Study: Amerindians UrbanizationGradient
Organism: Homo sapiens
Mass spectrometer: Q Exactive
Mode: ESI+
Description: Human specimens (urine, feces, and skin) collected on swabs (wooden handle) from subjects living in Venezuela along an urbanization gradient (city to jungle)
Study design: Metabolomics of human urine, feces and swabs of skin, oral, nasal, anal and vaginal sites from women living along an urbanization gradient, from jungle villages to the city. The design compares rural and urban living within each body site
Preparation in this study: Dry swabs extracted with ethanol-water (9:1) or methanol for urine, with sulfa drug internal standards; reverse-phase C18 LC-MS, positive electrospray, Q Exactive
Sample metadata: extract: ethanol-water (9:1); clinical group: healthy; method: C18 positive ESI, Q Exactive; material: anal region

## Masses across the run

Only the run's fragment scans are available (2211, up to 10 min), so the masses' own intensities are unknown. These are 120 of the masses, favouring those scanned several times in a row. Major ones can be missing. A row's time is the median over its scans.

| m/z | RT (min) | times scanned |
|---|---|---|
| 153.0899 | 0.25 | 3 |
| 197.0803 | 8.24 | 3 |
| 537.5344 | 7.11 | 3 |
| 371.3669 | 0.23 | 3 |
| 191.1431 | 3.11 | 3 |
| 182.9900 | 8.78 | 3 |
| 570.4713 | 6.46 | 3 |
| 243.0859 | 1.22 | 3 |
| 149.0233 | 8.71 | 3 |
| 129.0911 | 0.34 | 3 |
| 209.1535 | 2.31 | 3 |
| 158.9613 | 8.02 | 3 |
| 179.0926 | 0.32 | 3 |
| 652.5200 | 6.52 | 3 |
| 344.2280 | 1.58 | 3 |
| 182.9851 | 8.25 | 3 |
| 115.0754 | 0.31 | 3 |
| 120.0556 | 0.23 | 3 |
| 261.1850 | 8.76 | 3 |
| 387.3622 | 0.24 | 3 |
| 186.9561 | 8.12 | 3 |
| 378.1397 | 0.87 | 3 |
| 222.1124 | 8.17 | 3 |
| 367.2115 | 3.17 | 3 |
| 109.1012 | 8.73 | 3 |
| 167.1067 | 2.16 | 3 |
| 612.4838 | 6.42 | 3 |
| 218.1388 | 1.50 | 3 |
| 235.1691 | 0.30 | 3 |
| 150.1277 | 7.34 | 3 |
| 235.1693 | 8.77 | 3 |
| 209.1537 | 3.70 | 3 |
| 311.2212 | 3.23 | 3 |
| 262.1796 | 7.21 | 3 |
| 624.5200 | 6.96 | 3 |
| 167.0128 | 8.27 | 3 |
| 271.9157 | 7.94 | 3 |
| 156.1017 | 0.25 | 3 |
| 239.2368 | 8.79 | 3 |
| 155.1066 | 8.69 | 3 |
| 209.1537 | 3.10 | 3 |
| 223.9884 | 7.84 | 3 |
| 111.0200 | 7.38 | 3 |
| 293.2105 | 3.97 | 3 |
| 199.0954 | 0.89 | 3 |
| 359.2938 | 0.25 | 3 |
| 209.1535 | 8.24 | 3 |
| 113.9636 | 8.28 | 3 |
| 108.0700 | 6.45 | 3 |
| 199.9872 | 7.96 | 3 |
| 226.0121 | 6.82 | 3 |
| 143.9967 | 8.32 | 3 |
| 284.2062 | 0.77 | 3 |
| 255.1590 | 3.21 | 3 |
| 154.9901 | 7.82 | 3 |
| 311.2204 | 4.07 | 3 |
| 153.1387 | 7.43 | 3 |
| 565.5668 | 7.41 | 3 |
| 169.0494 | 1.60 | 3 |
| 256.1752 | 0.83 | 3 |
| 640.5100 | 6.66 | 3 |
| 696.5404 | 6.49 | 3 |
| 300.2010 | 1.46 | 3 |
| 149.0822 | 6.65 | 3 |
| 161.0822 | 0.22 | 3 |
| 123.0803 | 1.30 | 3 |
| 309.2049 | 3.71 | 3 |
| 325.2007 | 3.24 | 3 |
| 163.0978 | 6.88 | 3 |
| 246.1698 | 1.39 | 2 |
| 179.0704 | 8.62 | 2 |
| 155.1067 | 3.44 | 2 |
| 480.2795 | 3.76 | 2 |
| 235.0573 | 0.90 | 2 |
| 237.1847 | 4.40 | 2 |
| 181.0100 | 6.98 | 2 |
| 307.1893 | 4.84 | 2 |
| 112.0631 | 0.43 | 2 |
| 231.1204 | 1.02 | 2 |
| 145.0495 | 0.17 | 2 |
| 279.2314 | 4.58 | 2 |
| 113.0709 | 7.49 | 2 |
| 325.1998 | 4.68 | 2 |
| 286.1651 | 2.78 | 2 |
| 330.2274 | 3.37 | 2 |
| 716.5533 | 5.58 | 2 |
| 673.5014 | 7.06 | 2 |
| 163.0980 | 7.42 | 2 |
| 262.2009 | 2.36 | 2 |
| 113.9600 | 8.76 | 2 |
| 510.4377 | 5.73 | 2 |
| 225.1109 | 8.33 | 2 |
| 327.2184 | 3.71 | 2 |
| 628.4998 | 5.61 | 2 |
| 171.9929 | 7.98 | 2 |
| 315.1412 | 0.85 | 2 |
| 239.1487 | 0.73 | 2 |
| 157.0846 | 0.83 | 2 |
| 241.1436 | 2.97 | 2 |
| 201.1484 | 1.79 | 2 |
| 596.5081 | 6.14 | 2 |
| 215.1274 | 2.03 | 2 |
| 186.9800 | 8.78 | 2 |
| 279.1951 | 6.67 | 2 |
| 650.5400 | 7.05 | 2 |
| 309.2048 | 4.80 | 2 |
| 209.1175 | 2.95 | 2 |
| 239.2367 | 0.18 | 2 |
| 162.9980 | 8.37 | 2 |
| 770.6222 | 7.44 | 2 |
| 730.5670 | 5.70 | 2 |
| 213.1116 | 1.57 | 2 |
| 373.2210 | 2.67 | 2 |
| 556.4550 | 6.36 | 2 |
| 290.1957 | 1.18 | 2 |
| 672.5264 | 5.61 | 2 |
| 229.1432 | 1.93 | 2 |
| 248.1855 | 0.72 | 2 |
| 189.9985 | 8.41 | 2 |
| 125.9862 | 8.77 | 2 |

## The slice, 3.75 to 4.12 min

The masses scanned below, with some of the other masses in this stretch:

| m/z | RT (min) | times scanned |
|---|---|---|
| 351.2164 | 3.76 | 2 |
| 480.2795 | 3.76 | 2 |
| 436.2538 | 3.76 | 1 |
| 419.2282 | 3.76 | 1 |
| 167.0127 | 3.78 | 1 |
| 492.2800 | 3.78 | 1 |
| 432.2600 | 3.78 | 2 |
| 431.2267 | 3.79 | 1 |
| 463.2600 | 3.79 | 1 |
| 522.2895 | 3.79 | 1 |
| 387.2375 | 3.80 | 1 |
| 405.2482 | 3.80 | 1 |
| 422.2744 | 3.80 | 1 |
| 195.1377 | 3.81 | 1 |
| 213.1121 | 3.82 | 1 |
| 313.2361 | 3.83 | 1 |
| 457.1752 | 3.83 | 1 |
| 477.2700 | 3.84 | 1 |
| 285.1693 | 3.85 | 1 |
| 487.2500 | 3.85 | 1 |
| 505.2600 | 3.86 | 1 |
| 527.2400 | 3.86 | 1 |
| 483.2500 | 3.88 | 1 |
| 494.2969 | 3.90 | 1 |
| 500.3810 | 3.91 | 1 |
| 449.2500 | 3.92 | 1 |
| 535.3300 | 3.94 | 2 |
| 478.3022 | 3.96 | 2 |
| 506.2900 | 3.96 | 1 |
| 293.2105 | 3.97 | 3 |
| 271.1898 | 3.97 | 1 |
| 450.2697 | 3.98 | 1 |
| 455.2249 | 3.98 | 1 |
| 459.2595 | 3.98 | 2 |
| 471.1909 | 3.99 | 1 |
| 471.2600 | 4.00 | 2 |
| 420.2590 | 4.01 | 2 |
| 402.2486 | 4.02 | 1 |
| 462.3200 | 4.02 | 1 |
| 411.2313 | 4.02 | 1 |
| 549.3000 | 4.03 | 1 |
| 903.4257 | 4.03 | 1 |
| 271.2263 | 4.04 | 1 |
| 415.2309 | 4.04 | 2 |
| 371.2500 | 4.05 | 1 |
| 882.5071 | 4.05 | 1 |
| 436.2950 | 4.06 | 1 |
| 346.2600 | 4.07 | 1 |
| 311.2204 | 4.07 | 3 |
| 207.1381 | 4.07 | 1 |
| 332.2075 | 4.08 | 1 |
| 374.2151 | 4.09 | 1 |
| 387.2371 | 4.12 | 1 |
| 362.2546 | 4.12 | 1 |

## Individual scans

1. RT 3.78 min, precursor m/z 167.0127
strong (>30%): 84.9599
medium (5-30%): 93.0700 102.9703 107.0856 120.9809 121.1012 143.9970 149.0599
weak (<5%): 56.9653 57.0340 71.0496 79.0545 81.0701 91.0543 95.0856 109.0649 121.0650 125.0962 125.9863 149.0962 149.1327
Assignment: Reads as calcium adduct ion (CaC5H7N2O2+).

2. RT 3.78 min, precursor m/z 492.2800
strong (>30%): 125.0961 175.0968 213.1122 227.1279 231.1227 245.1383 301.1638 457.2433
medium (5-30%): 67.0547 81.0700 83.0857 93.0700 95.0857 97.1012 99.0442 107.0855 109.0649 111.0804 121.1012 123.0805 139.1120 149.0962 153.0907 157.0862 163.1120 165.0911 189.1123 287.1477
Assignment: Ion C23H42NO10+, likely [M+NH4]+ of C23H38O10; structure open.
Peak assignments:
67.0547: C5H7+
81.0700: C6H9+
83.0857: C6H11+
93.0700: C7H9+
95.0857: C7H11+
97.1012: C7H13+
99.0442: C5H7O2+
107.0855: C8H11+
109.0649: C7H9O+
111.0804: C7H11O+
139.1120: C9H15O+
149.0962: C10H13O+
153.0907: C9H13O2+
157.0862: C8H13O3+
163.1120: C11H15O+
165.0911: C10H13O2+
175.0968: C8H15O4+
189.1123: C9H17O4+
213.1122: C11H17O4+
227.1279: C12H19O4+
231.1227: C11H19O5+
245.1383: C12H21O5+
287.1477: C14H23O6+
301.1638: C15H25O6+
457.2433: C23H37O9+

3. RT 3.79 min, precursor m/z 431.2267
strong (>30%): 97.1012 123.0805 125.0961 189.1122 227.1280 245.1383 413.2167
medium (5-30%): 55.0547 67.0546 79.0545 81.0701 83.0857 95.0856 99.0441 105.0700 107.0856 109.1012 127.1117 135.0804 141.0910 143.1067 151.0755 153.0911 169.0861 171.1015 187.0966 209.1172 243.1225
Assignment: Ion formula C21H35O9+; adduct and structure open.
Peak assignments:
55.0547: C4H7+
67.0546: C5H7+
79.0545: C6H7+
81.0701: C6H9+
83.0857: C6H11+
95.0856: C7H11+
97.1012: C7H13+
99.0441: C5H7O2+
105.0700: C8H9+
107.0856: C8H11+
109.1012: C8H13+
127.1117: C8H15O+
141.0910: C8H13O2+
143.1067: C8H15O2+
151.0755: C9H11O2+
153.0911: C9H13O2+
169.0861: C9H13O3+
171.1015: C9H15O3+
187.0966: C9H15O4+
189.1122: C9H17O4+
209.1172: C12H17O3+
227.1280: C12H19O4+
243.1225: C12H19O5+
245.1383: C12H21O5+
413.2167: C21H33O8+

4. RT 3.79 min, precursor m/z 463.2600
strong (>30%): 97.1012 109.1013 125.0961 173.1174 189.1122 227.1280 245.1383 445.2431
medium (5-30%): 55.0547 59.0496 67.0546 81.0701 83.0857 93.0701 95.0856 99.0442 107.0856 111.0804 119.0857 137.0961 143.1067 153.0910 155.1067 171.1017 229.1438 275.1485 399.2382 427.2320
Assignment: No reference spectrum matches. No confident formula. Low-mass fragments fit 173.1174 C9H17O3+, 171.1017 C9H15O3+, 155.1067 C9H15O2+, 143.1067 C8H15O2+, 137.0961 C9H13O+, 119.0857 C9H11+, 109.1013 C8H13+, 107.0856 C8H11+, 99.0442 C5H7O2+, 97.1012 C7H13+, 95.0856 C7H11+, 93.0701 C7H9+, 83.0857 C6H11+, 81.0701 C6H9+, 67.0546 C5H7+, 59.0496 C3H7O+, 55.0547 C4H7+.

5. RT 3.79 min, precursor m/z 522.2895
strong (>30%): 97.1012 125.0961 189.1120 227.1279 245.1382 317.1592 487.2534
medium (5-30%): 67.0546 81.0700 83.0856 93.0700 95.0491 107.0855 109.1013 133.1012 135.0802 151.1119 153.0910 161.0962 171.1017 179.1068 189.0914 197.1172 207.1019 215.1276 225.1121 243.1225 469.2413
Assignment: Ion formula probably C24H44NO11+.
Peak assignments:
67.0546: C5H7+
81.0700: C6H9+
83.0856: C6H11+
93.0700: C7H9+
95.0491: C6H7O+
97.1012: C7H13+
107.0855: C8H11+
109.1013: C8H13+
151.1119: C10H15O+
153.0910: C9H13O2+
161.0962: C11H13O+
171.1017: C9H15O3+
179.1068: C11H15O2+
189.0914: C12H13O2+
189.1120: C9H17O4+
197.1172: C11H17O3+
207.1019: C12H15O3+
215.1276: C11H19O4+
225.1121: C12H17O4+
227.1279: C12H19O4+
243.1225: C12H19O5+
245.1382: C12H21O5+
317.1592: C15H25O7+
469.2413: C24H37O9+
487.2534: C24H39O10+

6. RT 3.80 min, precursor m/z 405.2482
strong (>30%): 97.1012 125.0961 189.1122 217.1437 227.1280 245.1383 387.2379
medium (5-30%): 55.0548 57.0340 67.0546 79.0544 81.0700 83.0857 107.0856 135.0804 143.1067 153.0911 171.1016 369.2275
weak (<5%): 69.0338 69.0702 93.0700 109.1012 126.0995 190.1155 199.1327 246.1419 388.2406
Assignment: Ion formula probably C20H37O8+.
Peak assignments:
55.0548: C4H7+
57.0340: C3H5O+
67.0546: C5H7+
69.0338: C4H5O+
69.0702: C5H9+
79.0544: C6H7+
81.0700: C6H9+
83.0857: C6H11+
97.1012: C7H13+
107.0856: C8H11+
143.1067: C8H15O2+
153.0911: C9H13O2+
171.1016: C9H15O3+
189.1122: C9H17O4+
199.1327: C11H19O3+
217.1437: C11H21O4+
227.1280: C12H19O4+
245.1383: C12H21O5+
369.2275: C20H33O6+
387.2379: C20H35O7+

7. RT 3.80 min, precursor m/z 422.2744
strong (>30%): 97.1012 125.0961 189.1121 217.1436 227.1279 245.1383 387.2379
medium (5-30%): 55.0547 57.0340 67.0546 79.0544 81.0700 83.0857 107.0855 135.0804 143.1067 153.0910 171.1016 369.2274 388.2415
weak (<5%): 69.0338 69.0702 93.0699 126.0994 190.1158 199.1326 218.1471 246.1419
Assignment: Ion formula probably C20H40NO8+.
Peak assignments:
55.0547: C4H7+
57.0340: C3H5O+
67.0546: C5H7+
69.0338: C4H5O+
79.0544: C6H7+
81.0700: C6H9+
83.0857: C6H11+
97.1012: C7H13+
107.0855: C8H11+
143.1067: C8H15O2+
153.0910: C9H13O2+
171.1016: C9H15O3+
189.1121: C9H17O4+
199.1326: C11H19O3+
217.1436: C11H21O4+
227.1279: C12H19O4+
245.1383: C12H21O5+
369.2274: C20H33O6+
387.2379: C20H35O7+

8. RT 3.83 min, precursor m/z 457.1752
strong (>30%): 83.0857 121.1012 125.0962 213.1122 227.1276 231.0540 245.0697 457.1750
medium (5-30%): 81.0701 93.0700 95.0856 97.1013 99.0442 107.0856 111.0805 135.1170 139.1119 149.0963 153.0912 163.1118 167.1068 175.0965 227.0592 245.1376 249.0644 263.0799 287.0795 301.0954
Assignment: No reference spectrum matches. Ranked ion formulas (unconfirmed): C18H35O9P2+, score 0.21; C19H29N4O7S+, score 0.11. Low-mass fragments fit 163.1118 C11H15O+, 149.0963 C10H13O+, 139.1119 C9H15O+, 135.1170 C10H15+, 111.0805 C7H11O+, 107.0856 C8H11+, 99.0442 C5H7O2+, 97.1013 C7H13+, 95.0856 C7H11+, 93.0700 C7H9+, 83.0857 C6H11+, 81.0701 C6H9+.

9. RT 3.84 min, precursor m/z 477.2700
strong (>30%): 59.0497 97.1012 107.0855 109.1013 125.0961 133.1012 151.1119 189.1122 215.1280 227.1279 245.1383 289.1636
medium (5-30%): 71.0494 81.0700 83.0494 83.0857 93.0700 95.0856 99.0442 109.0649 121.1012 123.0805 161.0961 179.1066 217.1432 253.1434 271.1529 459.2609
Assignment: Ion formula probably C23H41O10+. This ion alone may not settle the call.
Peak assignments:
59.0497: C3H7O+
71.0494: C4H7O+
81.0700: C6H9+
83.0494: C5H7O+
83.0857: C6H11+
93.0700: C7H9+
95.0856: C7H11+
97.1012: C7H13+
99.0442: C5H7O2+
107.0855: C8H11+
109.0649: C7H9O+
109.1013: C8H13+
151.1119: C10H15O+
161.0961: C11H13O+
179.1066: C11H15O2+
189.1122: C9H17O4+
215.1280: C11H19O4+
217.1432: C11H21O4+
227.1279: C12H19O4+
245.1383: C12H21O5+
253.1434: C14H21O4+
271.1529: C14H23O5+
289.1636: C14H25O6+
459.2609: C23H39O9+

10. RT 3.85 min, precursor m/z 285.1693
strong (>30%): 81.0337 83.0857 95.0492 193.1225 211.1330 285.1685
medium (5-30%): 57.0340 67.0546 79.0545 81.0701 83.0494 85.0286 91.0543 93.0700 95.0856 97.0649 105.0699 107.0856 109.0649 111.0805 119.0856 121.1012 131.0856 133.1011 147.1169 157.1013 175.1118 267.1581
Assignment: Ion formula C15H25O5+; adduct and structure open. Likely class: Fatty Acyls.
Peak assignments:
57.0340: C3H5O+
67.0546: C5H7+
79.0545: C6H7+
81.0337: C5H5O+
81.0701: C6H9+
83.0494: C5H7O+
83.0857: C6H11+
85.0286: C4H5O2+
91.0543: C7H7+
93.0700: C7H9+
95.0492: C6H7O+
95.0856: C7H11+
97.0649: C6H9O+
105.0699: C8H9+
107.0856: C8H11+
109.0649: C7H9O+
111.0805: C7H11O+
119.0856: C9H11+
131.0856: C10H11+
147.1169: C11H15+
157.1013: C12H13+
175.1118: C12H15O+
193.1225: C12H17O2+
211.1330: C12H19O3+
267.1581: C15H23O4+
285.1685: C15H25O5+ (precursor)

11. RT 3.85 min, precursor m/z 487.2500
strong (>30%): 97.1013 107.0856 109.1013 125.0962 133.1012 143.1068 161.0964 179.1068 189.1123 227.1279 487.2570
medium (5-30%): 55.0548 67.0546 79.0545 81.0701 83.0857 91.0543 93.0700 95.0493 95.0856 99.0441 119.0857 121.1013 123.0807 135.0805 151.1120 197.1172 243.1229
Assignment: Ion formula probably C24H39O10+.
Peak assignments:
55.0548: C4H7+
67.0546: C5H7+
79.0545: C6H7+
81.0701: C6H9+
83.0857: C6H11+
91.0543: C7H7+
93.0700: C7H9+
95.0493: C6H7O+
95.0856: C7H11+
97.1013: C7H13+
99.0441: C5H7O2+
107.0856: C8H11+
109.1013: C8H13+
119.0857: C9H11+
143.1068: C8H15O2+
151.1120: C10H15O+
161.0964: C11H13O+
179.1068: C11H15O2+
189.1123: C9H17O4+
197.1172: C11H17O3+
227.1279: C12H19O4+
243.1229: C12H19O5+
487.2570: C24H39O10+ (precursor)

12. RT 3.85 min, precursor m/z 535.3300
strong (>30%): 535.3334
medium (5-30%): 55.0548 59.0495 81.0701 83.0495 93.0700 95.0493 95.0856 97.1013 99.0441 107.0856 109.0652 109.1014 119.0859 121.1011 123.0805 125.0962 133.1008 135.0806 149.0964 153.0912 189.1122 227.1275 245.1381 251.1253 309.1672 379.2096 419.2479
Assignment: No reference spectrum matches. Ranked ion formulas (unconfirmed): C27H51O8S+, score 0.50. If right, neutral C27H50O8S, [M+H]+. Under C27H51O8S+: fragment formulas: 419.2479 C21H39O6S+, 245.1381 C12H21O5+, 227.1275 C12H19O4+, 189.1122 C9H17O4+, 153.0912 C9H13O2+, 149.0964 C10H13O+, 119.0859 C9H11+, 109.1014 C8H13+, 109.0652 C7H9O+, 107.0856 C8H11+, 99.0441 C5H7O2+, 97.1013 C7H13+, 95.0856 C7H11+, 95.0493 C6H7O+, 93.0700 C7H9+, 83.0495 C5H7O+, 81.0701 C6H9+, 59.0495 C3H7O+, 55.0548 C4H7+.

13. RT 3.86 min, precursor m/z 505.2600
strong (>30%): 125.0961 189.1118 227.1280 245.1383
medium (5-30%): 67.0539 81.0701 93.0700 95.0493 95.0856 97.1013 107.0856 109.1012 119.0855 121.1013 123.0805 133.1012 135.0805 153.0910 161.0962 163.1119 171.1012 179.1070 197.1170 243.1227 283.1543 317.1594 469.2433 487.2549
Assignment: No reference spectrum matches. Ranked ion formulas (unconfirmed): C31H37O6+, score 0.10; C28H41O6S+, score 0.10. Low-mass fragments fit 163.1119 C11H15O+, 119.0855 C9H11+, 109.1012 C8H13+, 107.0856 C8H11+, 97.1013 C7H13+, 95.0856 C7H11+, 95.0493 C6H7O+, 93.0700 C7H9+, 81.0701 C6H9+, 67.0539 C5H7+.

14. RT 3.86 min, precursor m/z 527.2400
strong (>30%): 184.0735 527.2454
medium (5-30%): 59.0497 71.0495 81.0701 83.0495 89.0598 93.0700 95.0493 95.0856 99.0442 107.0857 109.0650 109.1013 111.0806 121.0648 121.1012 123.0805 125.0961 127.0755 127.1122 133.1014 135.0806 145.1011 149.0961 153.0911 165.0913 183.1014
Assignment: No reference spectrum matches. No confident formula. Low-mass fragments fit 149.0961 C10H13O+, 145.1011 C11H13+, 127.1122 C8H15O+, 127.0755 C7H11O2+, 111.0806 C7H11O+, 109.1013 C8H13+, 109.0650 C7H9O+, 107.0857 C8H11+, 99.0442 C5H7O2+, 95.0856 C7H11+, 95.0493 C6H7O+, 93.0700 C7H9+, 89.0598 C4H9O2+, 83.0495 C5H7O+, 81.0701 C6H9+, 71.0495 C4H7O+, 59.0497 C3H7O+.

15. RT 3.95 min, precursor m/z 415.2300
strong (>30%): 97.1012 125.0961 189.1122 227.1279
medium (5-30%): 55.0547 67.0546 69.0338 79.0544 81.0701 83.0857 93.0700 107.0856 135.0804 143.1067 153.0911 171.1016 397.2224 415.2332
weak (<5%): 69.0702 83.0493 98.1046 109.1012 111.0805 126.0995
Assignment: Ion formula C19H36NaO8+; adduct and structure open. This ion alone may not settle the call.
Peak assignments:
55.0547: C4H7+
67.0546: C5H7+
69.0338: C4H5O+
69.0702: C5H9+
79.0544: C6H7+
81.0701: C6H9+
83.0857: C6H11+
93.0700: C7H9+
97.1012: C7H13+
107.0856: C8H11+
143.1067: C8H15O2+
153.0911: C9H13O2+
171.1016: C9H15O3+
189.1122: C9H17O4+
227.1279: C12H19O4+
415.2332: C19H36NaO8+ (precursor)

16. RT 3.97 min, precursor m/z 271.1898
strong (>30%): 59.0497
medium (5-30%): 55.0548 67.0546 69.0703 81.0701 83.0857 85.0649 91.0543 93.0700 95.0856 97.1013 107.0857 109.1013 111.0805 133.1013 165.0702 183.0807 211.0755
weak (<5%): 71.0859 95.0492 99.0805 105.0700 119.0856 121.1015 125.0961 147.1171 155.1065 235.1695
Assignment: Ion C15H27O4+, likely [M+H]+ of C15H26O4; structure open.
Peak assignments:
55.0548: C4H7+
59.0497: C3H7O+
67.0546: C5H7+
69.0703: C5H9+
81.0701: C6H9+
83.0857: C6H11+
85.0649: C5H9O+
91.0543: C7H7+
93.0700: C7H9+
95.0856: C7H11+
97.1013: C7H13+
99.0805: C6H11O+
107.0857: C8H11+
109.1013: C8H13+
111.0805: C7H11O+
119.0856: C9H11+
235.1695: C15H23O2+

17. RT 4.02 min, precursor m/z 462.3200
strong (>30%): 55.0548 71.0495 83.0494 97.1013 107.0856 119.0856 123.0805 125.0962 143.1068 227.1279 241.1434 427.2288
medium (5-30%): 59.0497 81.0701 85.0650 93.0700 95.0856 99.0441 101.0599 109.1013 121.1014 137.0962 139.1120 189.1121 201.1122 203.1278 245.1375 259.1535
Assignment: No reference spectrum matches. Ranked ion formulas (unconfirmed): C27H44NO5+, score 0.52. Under C27H44NO5+: peaks explained: 259.1535 C13H23O5+, 245.1375 C12H21O5+, 241.1434 C13H21O4+, 227.1279 C12H19O4+, 203.1278 C10H19O4+, 201.1122 C10H17O4+, 189.1121 C9H17O4+, 143.1068 C8H15O2+, 139.1120 C9H15O+, 137.0962 C9H13O+, 119.0856 C9H11+, 109.1013 C8H13+, 107.0856 C8H11+, 101.0599 C5H9O2+, 99.0441 C5H7O2+, 97.1013 C7H13+, 95.0856 C7H11+, 93.0700 C7H9+, 85.0650 C5H9O+, 83.0494 C5H7O+, 81.0701 C6H9+, 71.0495 C4H7O+, 59.0497 C3H7O+, 55.0548 C4H7+.

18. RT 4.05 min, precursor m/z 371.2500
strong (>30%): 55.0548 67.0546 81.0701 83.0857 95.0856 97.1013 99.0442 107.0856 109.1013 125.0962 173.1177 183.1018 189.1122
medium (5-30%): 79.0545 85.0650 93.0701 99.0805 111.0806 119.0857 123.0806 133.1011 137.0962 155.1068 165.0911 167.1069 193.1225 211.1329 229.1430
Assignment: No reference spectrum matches. No confident formula. Low-mass fragments fit 155.1068 C9H15O2+, 137.0962 C9H13O+, 119.0857 C9H11+, 111.0806 C7H11O+, 109.1013 C8H13+, 107.0856 C8H11+, 99.0805 C6H11O+, 99.0442 C5H7O2+, 97.1013 C7H13+, 95.0856 C7H11+, 93.0701 C7H9+, 85.0650 C5H9O+, 83.0857 C6H11+, 81.0701 C6H9+, 79.0545 C6H7+, 67.0546 C5H7+, 55.0548 C4H7+.

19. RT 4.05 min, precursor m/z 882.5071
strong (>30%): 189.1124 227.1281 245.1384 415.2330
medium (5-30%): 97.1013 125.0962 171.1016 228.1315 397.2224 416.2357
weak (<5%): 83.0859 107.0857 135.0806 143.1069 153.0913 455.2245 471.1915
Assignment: Ion formula probably C42H76NO18+.
Peak assignments:
97.1013: C7H13+
143.1069: C8H15O2+
171.1016: C9H15O3+
189.1124: C9H17O4+
227.1281: C12H19O4+
245.1384: C12H21O5+
397.2224: C21H33O7+
415.2330: C21H35O8+

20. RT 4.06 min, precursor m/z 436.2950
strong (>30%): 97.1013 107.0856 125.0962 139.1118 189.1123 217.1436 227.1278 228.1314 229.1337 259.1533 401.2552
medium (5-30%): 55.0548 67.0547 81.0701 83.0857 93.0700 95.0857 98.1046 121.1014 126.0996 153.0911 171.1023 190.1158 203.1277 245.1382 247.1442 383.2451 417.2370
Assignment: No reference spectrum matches. No confident formula. Low-mass fragments fit 171.1023 C9H15O3+, 139.1118 C9H15O+, 107.0856 C8H11+, 97.1013 C7H13+, 95.0857 C7H11+, 93.0700 C7H9+, 83.0857 C6H11+, 81.0701 C6H9+, 67.0547 C5H7+, 55.0548 C4H7+.

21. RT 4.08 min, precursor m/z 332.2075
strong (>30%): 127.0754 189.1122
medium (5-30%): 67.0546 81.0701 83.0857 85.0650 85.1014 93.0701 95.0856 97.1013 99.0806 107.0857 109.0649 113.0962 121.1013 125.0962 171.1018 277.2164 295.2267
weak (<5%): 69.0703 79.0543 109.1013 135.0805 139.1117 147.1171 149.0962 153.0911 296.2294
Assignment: Ion C16H30NO6+, likely [M+NH4]+ of C16H26O6; structure open.
Peak assignments:
67.0546: C5H7+
69.0703: C5H9+
79.0543: C6H7+
81.0701: C6H9+
83.0857: C6H11+
85.0650: C5H9O+
85.1014: C6H13+
93.0701: C7H9+
95.0856: C7H11+
97.1013: C7H13+
99.0806: C6H11O+
107.0857: C8H11+
109.0649: C7H9O+
109.1013: C8H13+
113.0962: C7H13O+
127.0754: C7H11O2+
139.1117: C9H15O+
147.1171: C11H15+
149.0962: C10H13O+
153.0911: C9H13O2+
171.1018: C9H15O3+
189.1122: C9H17O4+

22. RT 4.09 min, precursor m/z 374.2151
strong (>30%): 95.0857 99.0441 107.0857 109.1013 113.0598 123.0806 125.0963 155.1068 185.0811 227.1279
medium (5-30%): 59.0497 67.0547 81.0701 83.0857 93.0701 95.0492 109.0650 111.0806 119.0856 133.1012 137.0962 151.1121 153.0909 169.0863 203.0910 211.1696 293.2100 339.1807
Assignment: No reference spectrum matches. No confident formula. Low-mass fragments fit 155.1068 C9H15O2+, 151.1121 C10H15O+, 137.0962 C9H13O+, 119.0856 C9H11+, 113.0598 C6H9O2+, 111.0806 C7H11O+, 109.1013 C8H13+, 109.0650 C7H9O+, 107.0857 C8H11+, 99.0441 C5H7O2+, 95.0857 C7H11+, 95.0492 C6H7O+, 93.0701 C7H9+, 83.0857 C6H11+, 81.0701 C6H9+, 67.0547 C5H7+, 59.0497 C3H7O+.

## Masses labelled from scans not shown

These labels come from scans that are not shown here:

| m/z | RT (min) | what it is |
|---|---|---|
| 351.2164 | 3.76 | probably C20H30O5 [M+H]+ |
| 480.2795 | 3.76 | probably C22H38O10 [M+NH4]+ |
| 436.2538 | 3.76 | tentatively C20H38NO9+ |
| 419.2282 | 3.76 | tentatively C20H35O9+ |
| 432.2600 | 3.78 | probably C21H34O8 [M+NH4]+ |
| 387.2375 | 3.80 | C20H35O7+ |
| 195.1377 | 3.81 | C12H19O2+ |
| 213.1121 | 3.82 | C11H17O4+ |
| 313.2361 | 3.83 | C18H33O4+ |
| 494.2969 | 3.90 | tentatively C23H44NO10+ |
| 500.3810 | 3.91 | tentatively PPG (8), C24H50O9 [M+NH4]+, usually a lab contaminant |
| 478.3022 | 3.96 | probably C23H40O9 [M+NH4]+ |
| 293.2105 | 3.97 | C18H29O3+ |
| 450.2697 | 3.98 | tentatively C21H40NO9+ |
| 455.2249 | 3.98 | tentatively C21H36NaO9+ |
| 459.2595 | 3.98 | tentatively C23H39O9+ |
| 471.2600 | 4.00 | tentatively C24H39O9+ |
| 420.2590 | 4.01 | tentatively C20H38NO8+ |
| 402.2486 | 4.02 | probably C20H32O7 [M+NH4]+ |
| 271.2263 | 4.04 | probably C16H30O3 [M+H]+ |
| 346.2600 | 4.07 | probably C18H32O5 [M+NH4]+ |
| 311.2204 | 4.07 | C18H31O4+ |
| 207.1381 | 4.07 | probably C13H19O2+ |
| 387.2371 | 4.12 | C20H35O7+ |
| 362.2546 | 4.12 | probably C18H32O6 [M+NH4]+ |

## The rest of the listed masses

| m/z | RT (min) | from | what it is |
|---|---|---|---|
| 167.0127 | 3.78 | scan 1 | probably a calcium adduct ion |
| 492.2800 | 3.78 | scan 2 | probably C23H38O10 [M+NH4]+ |
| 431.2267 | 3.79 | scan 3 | C21H35O9+ |
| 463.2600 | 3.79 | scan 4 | unknown |
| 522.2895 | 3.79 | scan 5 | tentatively C24H44NO11+ |
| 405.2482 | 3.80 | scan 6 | tentatively C20H37O8+ |
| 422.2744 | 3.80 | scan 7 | tentatively C20H40NO8+ |
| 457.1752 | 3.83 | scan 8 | unknown |
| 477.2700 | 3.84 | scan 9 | tentatively C23H41O10+ |
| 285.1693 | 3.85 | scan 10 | C15H25O5+ |
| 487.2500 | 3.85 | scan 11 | tentatively C24H39O10+ |
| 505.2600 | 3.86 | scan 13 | unknown |
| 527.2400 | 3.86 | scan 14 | unknown |
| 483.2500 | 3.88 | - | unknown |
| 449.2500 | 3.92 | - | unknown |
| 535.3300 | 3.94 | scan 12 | unknown |
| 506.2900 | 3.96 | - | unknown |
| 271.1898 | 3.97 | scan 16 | probably C15H26O4 [M+H]+ |
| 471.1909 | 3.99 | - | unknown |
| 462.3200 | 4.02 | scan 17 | unknown |
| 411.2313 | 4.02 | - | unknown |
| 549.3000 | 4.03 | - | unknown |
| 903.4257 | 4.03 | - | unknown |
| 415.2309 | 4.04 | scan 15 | probably C19H36NaO8+ |
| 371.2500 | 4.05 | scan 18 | unknown |
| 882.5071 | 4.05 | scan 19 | tentatively C42H76NO18+ |
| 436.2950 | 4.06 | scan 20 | unknown |
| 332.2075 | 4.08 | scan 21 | probably C16H26O6 [M+NH4]+ |
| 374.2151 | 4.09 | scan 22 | unknown |